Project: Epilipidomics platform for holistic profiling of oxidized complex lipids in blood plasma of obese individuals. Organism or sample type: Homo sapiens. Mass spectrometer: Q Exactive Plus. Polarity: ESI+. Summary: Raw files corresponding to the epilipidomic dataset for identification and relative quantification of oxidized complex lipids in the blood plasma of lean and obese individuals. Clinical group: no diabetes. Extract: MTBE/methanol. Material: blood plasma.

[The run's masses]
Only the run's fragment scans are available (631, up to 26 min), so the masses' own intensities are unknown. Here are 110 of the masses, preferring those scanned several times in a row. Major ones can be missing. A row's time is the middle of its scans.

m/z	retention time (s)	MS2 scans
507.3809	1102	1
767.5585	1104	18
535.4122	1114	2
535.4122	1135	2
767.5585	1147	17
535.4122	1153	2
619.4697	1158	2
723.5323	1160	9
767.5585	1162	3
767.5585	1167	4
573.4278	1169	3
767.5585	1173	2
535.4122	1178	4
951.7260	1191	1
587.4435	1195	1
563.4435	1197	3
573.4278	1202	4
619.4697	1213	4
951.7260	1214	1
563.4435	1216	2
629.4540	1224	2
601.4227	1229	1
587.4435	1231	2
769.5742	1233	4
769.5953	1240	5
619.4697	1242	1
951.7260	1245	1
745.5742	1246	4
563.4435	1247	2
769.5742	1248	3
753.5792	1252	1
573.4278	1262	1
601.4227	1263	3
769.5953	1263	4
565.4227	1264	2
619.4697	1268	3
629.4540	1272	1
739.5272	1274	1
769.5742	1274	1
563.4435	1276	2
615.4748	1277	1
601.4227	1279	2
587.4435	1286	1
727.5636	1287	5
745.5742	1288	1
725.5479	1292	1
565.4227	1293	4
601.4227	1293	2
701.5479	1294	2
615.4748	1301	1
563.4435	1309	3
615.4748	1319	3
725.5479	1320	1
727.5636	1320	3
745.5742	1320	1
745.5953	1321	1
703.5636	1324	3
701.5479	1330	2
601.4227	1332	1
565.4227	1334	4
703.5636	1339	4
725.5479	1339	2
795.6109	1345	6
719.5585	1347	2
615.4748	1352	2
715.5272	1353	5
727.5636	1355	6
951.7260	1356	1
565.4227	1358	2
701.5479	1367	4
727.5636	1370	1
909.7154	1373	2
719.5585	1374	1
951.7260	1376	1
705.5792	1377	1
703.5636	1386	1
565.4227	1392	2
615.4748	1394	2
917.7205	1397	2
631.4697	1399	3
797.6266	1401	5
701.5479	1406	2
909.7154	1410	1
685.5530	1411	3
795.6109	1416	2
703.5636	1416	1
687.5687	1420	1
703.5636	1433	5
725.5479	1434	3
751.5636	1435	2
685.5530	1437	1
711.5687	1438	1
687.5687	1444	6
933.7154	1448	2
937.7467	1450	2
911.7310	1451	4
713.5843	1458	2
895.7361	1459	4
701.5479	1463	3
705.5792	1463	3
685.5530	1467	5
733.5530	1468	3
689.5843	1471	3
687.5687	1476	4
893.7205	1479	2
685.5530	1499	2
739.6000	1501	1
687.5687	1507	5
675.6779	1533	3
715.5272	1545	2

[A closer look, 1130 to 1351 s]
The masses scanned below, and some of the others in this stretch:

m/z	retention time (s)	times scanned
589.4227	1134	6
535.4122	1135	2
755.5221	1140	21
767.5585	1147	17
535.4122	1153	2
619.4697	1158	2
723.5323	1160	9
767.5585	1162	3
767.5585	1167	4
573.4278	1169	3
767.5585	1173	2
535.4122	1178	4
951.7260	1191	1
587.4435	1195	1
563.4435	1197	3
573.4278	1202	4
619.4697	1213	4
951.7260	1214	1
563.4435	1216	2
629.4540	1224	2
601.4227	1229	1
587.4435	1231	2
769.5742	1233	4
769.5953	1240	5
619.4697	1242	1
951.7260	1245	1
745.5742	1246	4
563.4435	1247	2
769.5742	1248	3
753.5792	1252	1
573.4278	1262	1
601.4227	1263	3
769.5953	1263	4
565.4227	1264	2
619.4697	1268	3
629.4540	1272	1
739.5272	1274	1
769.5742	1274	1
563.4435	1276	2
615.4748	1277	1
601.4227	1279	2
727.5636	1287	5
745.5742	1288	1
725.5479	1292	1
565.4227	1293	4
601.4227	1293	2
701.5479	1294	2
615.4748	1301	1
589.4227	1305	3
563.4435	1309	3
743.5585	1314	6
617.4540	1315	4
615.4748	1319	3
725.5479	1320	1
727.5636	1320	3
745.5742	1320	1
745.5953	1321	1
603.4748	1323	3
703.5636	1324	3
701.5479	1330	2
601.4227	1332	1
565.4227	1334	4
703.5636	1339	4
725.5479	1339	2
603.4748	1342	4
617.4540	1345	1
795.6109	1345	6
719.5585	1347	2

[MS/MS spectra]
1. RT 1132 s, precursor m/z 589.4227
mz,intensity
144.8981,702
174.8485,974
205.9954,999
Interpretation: Best ion formula, uncertain: C32H62O7P+. This scan alone may not settle the call.

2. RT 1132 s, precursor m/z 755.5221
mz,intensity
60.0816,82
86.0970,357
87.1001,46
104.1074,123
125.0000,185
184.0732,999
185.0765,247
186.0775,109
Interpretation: Fragments with one fitting formula: 104.1074 C5H14NO+, 86.0970 C5H12N+. No formula scored well. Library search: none.

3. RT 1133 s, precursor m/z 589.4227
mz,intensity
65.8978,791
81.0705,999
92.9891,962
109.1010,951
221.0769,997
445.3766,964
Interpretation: Tentatively the lipid PA 29:0 (C32H63O8P, [M+H-H2O]+).
Peak formulas, by exact mass: 109.1010 = C8H13+ | 81.0705 = C6H9+

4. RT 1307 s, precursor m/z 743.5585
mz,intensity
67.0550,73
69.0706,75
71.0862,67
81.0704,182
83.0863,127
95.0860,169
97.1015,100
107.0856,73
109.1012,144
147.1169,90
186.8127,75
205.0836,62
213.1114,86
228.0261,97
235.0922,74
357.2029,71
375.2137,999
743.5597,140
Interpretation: Fragments with one fitting formula: 109.1012 C8H13+, 107.0856 C8H11+, 97.1015 C7H13+, 95.0860 C7H11+, 83.0863 C6H11+, 81.0704 C6H9+, 71.0862 C5H11+, 69.0706 C5H9+, 67.0550 C5H7+. No formula scored well. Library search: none.

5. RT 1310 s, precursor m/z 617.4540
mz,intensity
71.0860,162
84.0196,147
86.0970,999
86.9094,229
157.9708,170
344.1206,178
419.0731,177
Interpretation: Fragments with one fitting formula: 86.0970 C5H12N+, 71.0860 C5H11+. Often a marker: 86.0970 (leucine or isoleucine immonium); isomers are possible. No formula scored well. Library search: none.

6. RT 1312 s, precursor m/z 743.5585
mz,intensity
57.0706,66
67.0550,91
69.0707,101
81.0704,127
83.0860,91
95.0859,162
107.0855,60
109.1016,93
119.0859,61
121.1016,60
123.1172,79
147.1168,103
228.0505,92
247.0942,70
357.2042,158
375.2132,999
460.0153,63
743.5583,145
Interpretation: Fragments with one fitting formula: 123.1172 C9H15+, 121.1016 C9H13+, 119.0859 C9H11+, 109.1016 C8H13+, 95.0859 C7H11+, 83.0860 C6H11+, 81.0704 C6H9+. No formula scored well. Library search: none.

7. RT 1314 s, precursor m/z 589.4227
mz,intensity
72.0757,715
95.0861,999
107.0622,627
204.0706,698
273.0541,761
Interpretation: Tentatively the lipid PA 29:0 (C32H63O8P, [M+H-H2O]+). This scan alone may not settle the call.
Peak formulas, by exact mass: 95.0861 = C7H11+

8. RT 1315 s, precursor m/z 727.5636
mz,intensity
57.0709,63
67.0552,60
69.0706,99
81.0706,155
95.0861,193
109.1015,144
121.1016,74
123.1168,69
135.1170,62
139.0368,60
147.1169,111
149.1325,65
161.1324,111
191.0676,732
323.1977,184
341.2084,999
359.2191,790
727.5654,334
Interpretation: Best ion formula, uncertain: C47H76NaO4+.

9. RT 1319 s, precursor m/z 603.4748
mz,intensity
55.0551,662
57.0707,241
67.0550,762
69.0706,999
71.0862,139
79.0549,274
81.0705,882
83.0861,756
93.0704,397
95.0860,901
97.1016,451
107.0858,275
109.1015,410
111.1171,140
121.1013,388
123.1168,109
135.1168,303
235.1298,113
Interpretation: Fragments with one fitting formula: 121.1013 C9H13+, 111.1171 C8H15+, 109.1015 C8H13+, 107.0858 C8H11+, 97.1016 C7H13+, 95.0860 C7H11+, 93.0704 C7H9+, 83.0861 C6H11+, 81.0705 C6H9+, 79.0549 C6H7+, 71.0862 C5H11+, 69.0706 C5H9+. No formula scored well. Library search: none.

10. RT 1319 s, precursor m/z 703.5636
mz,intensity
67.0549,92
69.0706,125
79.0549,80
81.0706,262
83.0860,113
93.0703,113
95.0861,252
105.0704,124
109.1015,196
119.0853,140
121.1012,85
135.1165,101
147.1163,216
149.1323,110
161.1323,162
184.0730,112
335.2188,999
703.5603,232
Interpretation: Best ion formula, uncertain: C45H76NaO4+. Likely class: Steroids and steroid derivatives.
Peak formulas, by exact mass: 703.5603 = C45H76NaO4+ precursor | 161.1323 = C12H17+ | 149.1323 = C11H17+ | 135.1165 = C10H15+ | 121.1012 = C9H13+ | 119.0853 = C9H11+ | 109.1015 = C8H13+ | 105.0704 = C8H9+ | 95.0861 = C7H11+ | 93.0703 = C7H9+ | 83.0860 = C6H11+ | 81.0706 = C6H9+ | 79.0549 = C6H7+ | 69.0706 = C5H9+ | 67.0549 = C5H7+

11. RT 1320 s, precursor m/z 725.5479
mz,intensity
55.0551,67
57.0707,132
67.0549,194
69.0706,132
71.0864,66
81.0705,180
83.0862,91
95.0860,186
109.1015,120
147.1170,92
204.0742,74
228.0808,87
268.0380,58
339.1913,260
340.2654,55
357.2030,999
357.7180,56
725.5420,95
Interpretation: Fragments with one fitting formula: 147.1170 C11H15+, 109.1015 C8H13+, 95.0860 C7H11+, 83.0862 C6H11+, 81.0705 C6H9+, 69.0706 C5H9+, 67.0549 C5H7+. No formula scored well. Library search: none.

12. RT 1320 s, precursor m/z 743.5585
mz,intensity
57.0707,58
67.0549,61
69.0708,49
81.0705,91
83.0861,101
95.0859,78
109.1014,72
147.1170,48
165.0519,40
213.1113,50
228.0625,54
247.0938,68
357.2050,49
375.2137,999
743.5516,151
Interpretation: Fragments with one fitting formula: 109.1014 C8H13+, 95.0859 C7H11+, 83.0861 C6H11+, 81.0705 C6H9+, 67.0549 C5H7+. No formula scored well. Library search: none.

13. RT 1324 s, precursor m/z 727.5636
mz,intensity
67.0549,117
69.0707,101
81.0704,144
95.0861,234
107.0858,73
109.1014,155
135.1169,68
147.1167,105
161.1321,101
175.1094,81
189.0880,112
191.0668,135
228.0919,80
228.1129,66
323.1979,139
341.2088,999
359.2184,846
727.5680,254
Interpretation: Best ion formula, uncertain: C47H76NaO4+.

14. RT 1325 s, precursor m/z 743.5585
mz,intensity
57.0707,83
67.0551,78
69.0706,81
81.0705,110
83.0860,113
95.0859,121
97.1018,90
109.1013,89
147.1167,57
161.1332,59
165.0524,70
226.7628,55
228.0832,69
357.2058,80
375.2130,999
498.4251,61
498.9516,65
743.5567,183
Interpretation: Fragments with one fitting formula: 161.1332 C12H17+, 109.1013 C8H13+, 97.1018 C7H13+, 95.0859 C7H11+, 83.0860 C6H11+, 81.0705 C6H9+, 69.0706 C5H9+. No formula scored well. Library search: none.

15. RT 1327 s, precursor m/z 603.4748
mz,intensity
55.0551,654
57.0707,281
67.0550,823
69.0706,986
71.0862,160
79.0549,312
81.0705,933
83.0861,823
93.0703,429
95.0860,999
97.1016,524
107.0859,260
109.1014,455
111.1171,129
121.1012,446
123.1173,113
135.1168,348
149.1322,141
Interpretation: Fragments with one fitting formula: 123.1173 C9H15+, 121.1012 C9H13+, 111.1171 C8H15+, 109.1014 C8H13+, 107.0859 C8H11+, 97.1016 C7H13+, 95.0860 C7H11+, 93.0703 C7H9+, 83.0861 C6H11+, 81.0705 C6H9+, 79.0549 C6H7+, 71.0862 C5H11+, 69.0706 C5H9+. No formula scored well. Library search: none.

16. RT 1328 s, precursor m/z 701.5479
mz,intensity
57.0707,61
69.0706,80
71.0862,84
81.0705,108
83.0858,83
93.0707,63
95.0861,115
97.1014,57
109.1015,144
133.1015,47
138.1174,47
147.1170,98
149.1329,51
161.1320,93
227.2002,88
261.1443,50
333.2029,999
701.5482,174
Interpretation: Best ion formula, uncertain: C45H74NaO4+.

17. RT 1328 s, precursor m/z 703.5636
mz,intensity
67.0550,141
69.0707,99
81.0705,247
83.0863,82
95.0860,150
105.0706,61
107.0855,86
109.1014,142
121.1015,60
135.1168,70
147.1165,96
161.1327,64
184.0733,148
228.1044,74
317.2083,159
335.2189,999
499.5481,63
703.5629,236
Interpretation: Best ion formula, uncertain: C45H76NaO4+.

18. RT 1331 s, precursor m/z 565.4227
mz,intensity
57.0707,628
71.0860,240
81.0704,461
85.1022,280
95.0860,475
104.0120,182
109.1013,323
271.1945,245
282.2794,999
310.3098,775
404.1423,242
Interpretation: Fragments with one fitting formula: 109.1013 C8H13+, 95.0860 C7H11+, 81.0704 C6H9+, 71.0860 C5H11+. No formula scored well. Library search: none.

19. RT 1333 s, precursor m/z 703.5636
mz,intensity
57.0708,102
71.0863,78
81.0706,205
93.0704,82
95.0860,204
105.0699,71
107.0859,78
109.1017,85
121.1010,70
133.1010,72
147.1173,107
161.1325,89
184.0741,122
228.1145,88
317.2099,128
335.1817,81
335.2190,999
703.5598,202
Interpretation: Best ion formula, uncertain: C45H76NaO4+.

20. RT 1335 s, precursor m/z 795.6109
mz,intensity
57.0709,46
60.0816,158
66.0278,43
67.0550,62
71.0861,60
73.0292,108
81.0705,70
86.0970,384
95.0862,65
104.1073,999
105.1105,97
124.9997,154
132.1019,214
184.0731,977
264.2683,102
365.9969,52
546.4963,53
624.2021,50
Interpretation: Fragments with one fitting formula: 104.1073 C5H14NO+, 95.0862 C7H11+, 86.0970 C5H12N+, 81.0705 C6H9+, 73.0292 C3H5O2+, 71.0861 C5H11+, 67.0550 C5H7+. Often a marker: 104.1073 (choline); isomers are possible. No formula scored well. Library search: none.

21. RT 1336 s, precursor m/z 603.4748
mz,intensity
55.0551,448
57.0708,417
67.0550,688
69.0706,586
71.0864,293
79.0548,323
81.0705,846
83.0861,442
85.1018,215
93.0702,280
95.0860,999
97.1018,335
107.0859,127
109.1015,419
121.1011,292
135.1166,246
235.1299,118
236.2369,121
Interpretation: Fragments with one fitting formula: 109.1015 C8H13+, 107.0859 C8H11+, 97.1018 C7H13+, 95.0860 C7H11+, 93.0702 C7H9+, 85.1018 C6H13+, 83.0861 C6H11+, 81.0705 C6H9+, 79.0548 C6H7+, 69.0706 C5H9+. No formula scored well. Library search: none.

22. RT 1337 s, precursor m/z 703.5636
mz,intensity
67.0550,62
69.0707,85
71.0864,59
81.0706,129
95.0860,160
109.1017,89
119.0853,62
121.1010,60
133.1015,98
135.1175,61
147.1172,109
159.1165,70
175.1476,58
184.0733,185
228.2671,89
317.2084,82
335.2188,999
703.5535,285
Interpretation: Best ion formula, uncertain: C45H76NaO4+.

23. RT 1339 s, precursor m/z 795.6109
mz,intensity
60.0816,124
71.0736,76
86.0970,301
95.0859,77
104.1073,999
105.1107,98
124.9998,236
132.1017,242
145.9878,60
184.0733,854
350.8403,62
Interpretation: Fragments with one fitting formula: 104.1073 C5H14NO+, 95.0859 C7H11+, 86.0970 C5H12N+. Often a marker: 104.1073 (choline); isomers are possible. No formula scored well. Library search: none.

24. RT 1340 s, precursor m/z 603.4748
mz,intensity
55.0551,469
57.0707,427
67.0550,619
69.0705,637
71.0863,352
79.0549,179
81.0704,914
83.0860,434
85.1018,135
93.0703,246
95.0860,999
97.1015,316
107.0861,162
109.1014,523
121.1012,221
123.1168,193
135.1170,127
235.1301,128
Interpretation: Fragments with one fitting formula: 135.1170 C10H15+, 109.1014 C8H13+, 107.0861 C8H11+, 97.1015 C7H13+, 95.0860 C7H11+, 93.0703 C7H9+, 85.1018 C6H13+, 83.0860 C6H11+, 81.0704 C6H9+, 79.0549 C6H7+, 69.0705 C5H9+. No formula scored well. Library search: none.

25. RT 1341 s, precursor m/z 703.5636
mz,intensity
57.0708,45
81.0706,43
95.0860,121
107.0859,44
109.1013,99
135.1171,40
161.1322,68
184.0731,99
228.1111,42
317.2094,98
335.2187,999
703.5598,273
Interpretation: Best ion formula, uncertain: C45H76NaO4+.

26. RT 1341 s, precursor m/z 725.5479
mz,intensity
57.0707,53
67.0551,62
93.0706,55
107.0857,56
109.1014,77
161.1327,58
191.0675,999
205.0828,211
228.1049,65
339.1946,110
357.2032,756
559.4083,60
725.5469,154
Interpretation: Fragments with one fitting formula: 161.1327 C12H17+, 109.1014 C8H13+, 107.0857 C8H11+, 93.0706 C7H9+. No formula scored well. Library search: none.

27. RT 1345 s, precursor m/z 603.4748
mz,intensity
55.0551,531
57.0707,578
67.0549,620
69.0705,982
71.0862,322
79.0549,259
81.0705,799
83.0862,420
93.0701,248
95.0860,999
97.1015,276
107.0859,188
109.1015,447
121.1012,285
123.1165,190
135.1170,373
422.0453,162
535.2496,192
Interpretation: Formula candidates: C34H68O6P+ 0.53. If right, neutral C34H67O6P, [M+H]+. If C34H68O6P+: fragments: 135.1170 C10H15+, 123.1165 C9H15+, 121.1012 C9H13+, 109.1015 C8H13+, 107.0859 C8H11+, 97.1015 C7H13+, 95.0860 C7H11+, 93.0701 C7H9+, 83.0862 C6H11+, 81.0705 C6H9+, 79.0549 C6H7+, 71.0862 C5H11+, 69.0705 C5H9+, 67.0549 C5H7+, 57.0707 C4H9+, 55.0551 C4H7+. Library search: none.

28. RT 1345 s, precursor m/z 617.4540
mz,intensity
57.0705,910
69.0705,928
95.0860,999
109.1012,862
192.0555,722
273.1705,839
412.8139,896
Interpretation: Likely formula C34H67O8P ([M+H-H2O]+, ion C34H66O7P+).
Peak formulas, by exact mass: 109.1012 = C8H13+ | 95.0860 = C7H11+ | 69.0705 = C5H9+ | 57.0705 = C4H9+

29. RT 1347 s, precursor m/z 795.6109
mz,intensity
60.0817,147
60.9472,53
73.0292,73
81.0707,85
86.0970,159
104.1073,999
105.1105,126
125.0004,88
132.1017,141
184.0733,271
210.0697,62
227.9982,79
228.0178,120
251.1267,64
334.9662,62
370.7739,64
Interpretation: Fragments with one fitting formula: 104.1073 C5H14NO+, 86.0970 C5H12N+. Often a marker: 104.1073 (choline); isomers are possible. No formula scored well. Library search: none.

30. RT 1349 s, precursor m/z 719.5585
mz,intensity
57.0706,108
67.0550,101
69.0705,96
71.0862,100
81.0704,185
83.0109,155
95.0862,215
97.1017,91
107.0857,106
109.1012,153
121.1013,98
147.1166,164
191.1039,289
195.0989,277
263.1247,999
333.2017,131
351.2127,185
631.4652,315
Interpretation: Best ion formula, uncertain: C45H76NaO5+.

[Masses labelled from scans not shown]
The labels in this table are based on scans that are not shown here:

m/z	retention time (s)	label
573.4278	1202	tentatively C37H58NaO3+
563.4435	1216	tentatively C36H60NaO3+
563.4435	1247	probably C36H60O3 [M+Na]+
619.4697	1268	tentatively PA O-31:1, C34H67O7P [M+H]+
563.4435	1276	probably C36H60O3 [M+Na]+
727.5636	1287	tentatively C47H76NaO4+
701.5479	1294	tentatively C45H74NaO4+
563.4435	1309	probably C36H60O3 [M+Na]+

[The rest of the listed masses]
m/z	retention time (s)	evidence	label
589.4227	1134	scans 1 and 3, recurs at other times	tentatively PA 29:0, C32H63O8P [M+H-H2O]+ (perhaps background, or a peak's tail)
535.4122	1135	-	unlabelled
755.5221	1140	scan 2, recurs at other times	unlabelled (perhaps background, or a peak's tail)
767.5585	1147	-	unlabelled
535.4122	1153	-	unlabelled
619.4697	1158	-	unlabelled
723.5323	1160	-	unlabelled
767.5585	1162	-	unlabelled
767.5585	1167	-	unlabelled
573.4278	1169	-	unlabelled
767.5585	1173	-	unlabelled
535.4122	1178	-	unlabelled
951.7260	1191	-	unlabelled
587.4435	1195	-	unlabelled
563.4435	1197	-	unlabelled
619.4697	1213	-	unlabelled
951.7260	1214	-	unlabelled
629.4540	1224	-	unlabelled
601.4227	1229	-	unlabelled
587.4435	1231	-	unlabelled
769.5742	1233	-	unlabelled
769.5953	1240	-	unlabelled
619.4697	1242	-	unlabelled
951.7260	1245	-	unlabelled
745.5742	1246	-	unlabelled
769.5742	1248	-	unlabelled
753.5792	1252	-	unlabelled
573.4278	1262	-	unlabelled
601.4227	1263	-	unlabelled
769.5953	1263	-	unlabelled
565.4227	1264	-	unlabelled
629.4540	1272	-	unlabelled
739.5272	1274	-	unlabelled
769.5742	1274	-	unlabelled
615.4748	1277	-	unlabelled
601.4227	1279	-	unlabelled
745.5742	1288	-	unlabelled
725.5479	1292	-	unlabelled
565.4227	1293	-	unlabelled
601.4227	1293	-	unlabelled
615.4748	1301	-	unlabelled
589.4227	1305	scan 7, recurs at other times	tentatively PA 29:0, C32H63O8P [M+H-H2O]+ (perhaps background, or a peak's tail)
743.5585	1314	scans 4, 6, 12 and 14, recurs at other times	unlabelled (perhaps background, or a peak's tail)
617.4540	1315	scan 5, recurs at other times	unlabelled (perhaps background, or a peak's tail)
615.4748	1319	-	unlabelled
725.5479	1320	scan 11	unlabelled
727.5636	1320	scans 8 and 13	tentatively C47H76NaO4+
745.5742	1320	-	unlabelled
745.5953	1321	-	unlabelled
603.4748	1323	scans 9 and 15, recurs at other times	unlabelled (perhaps background, or a peak's tail)
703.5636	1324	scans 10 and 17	tentatively C45H76NaO4+
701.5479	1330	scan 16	tentatively C45H74NaO4+
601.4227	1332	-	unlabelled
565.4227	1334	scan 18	unlabelled
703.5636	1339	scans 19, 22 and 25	tentatively C45H76NaO4+
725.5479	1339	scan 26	unlabelled
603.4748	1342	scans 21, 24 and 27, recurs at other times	unlabelled (perhaps background, or a peak's tail)
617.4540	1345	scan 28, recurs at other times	probably C34H67O8P [M+H-H2O]+ (perhaps background, or a peak's tail)
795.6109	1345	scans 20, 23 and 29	unlabelled
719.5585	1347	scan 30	tentatively C45H76NaO5+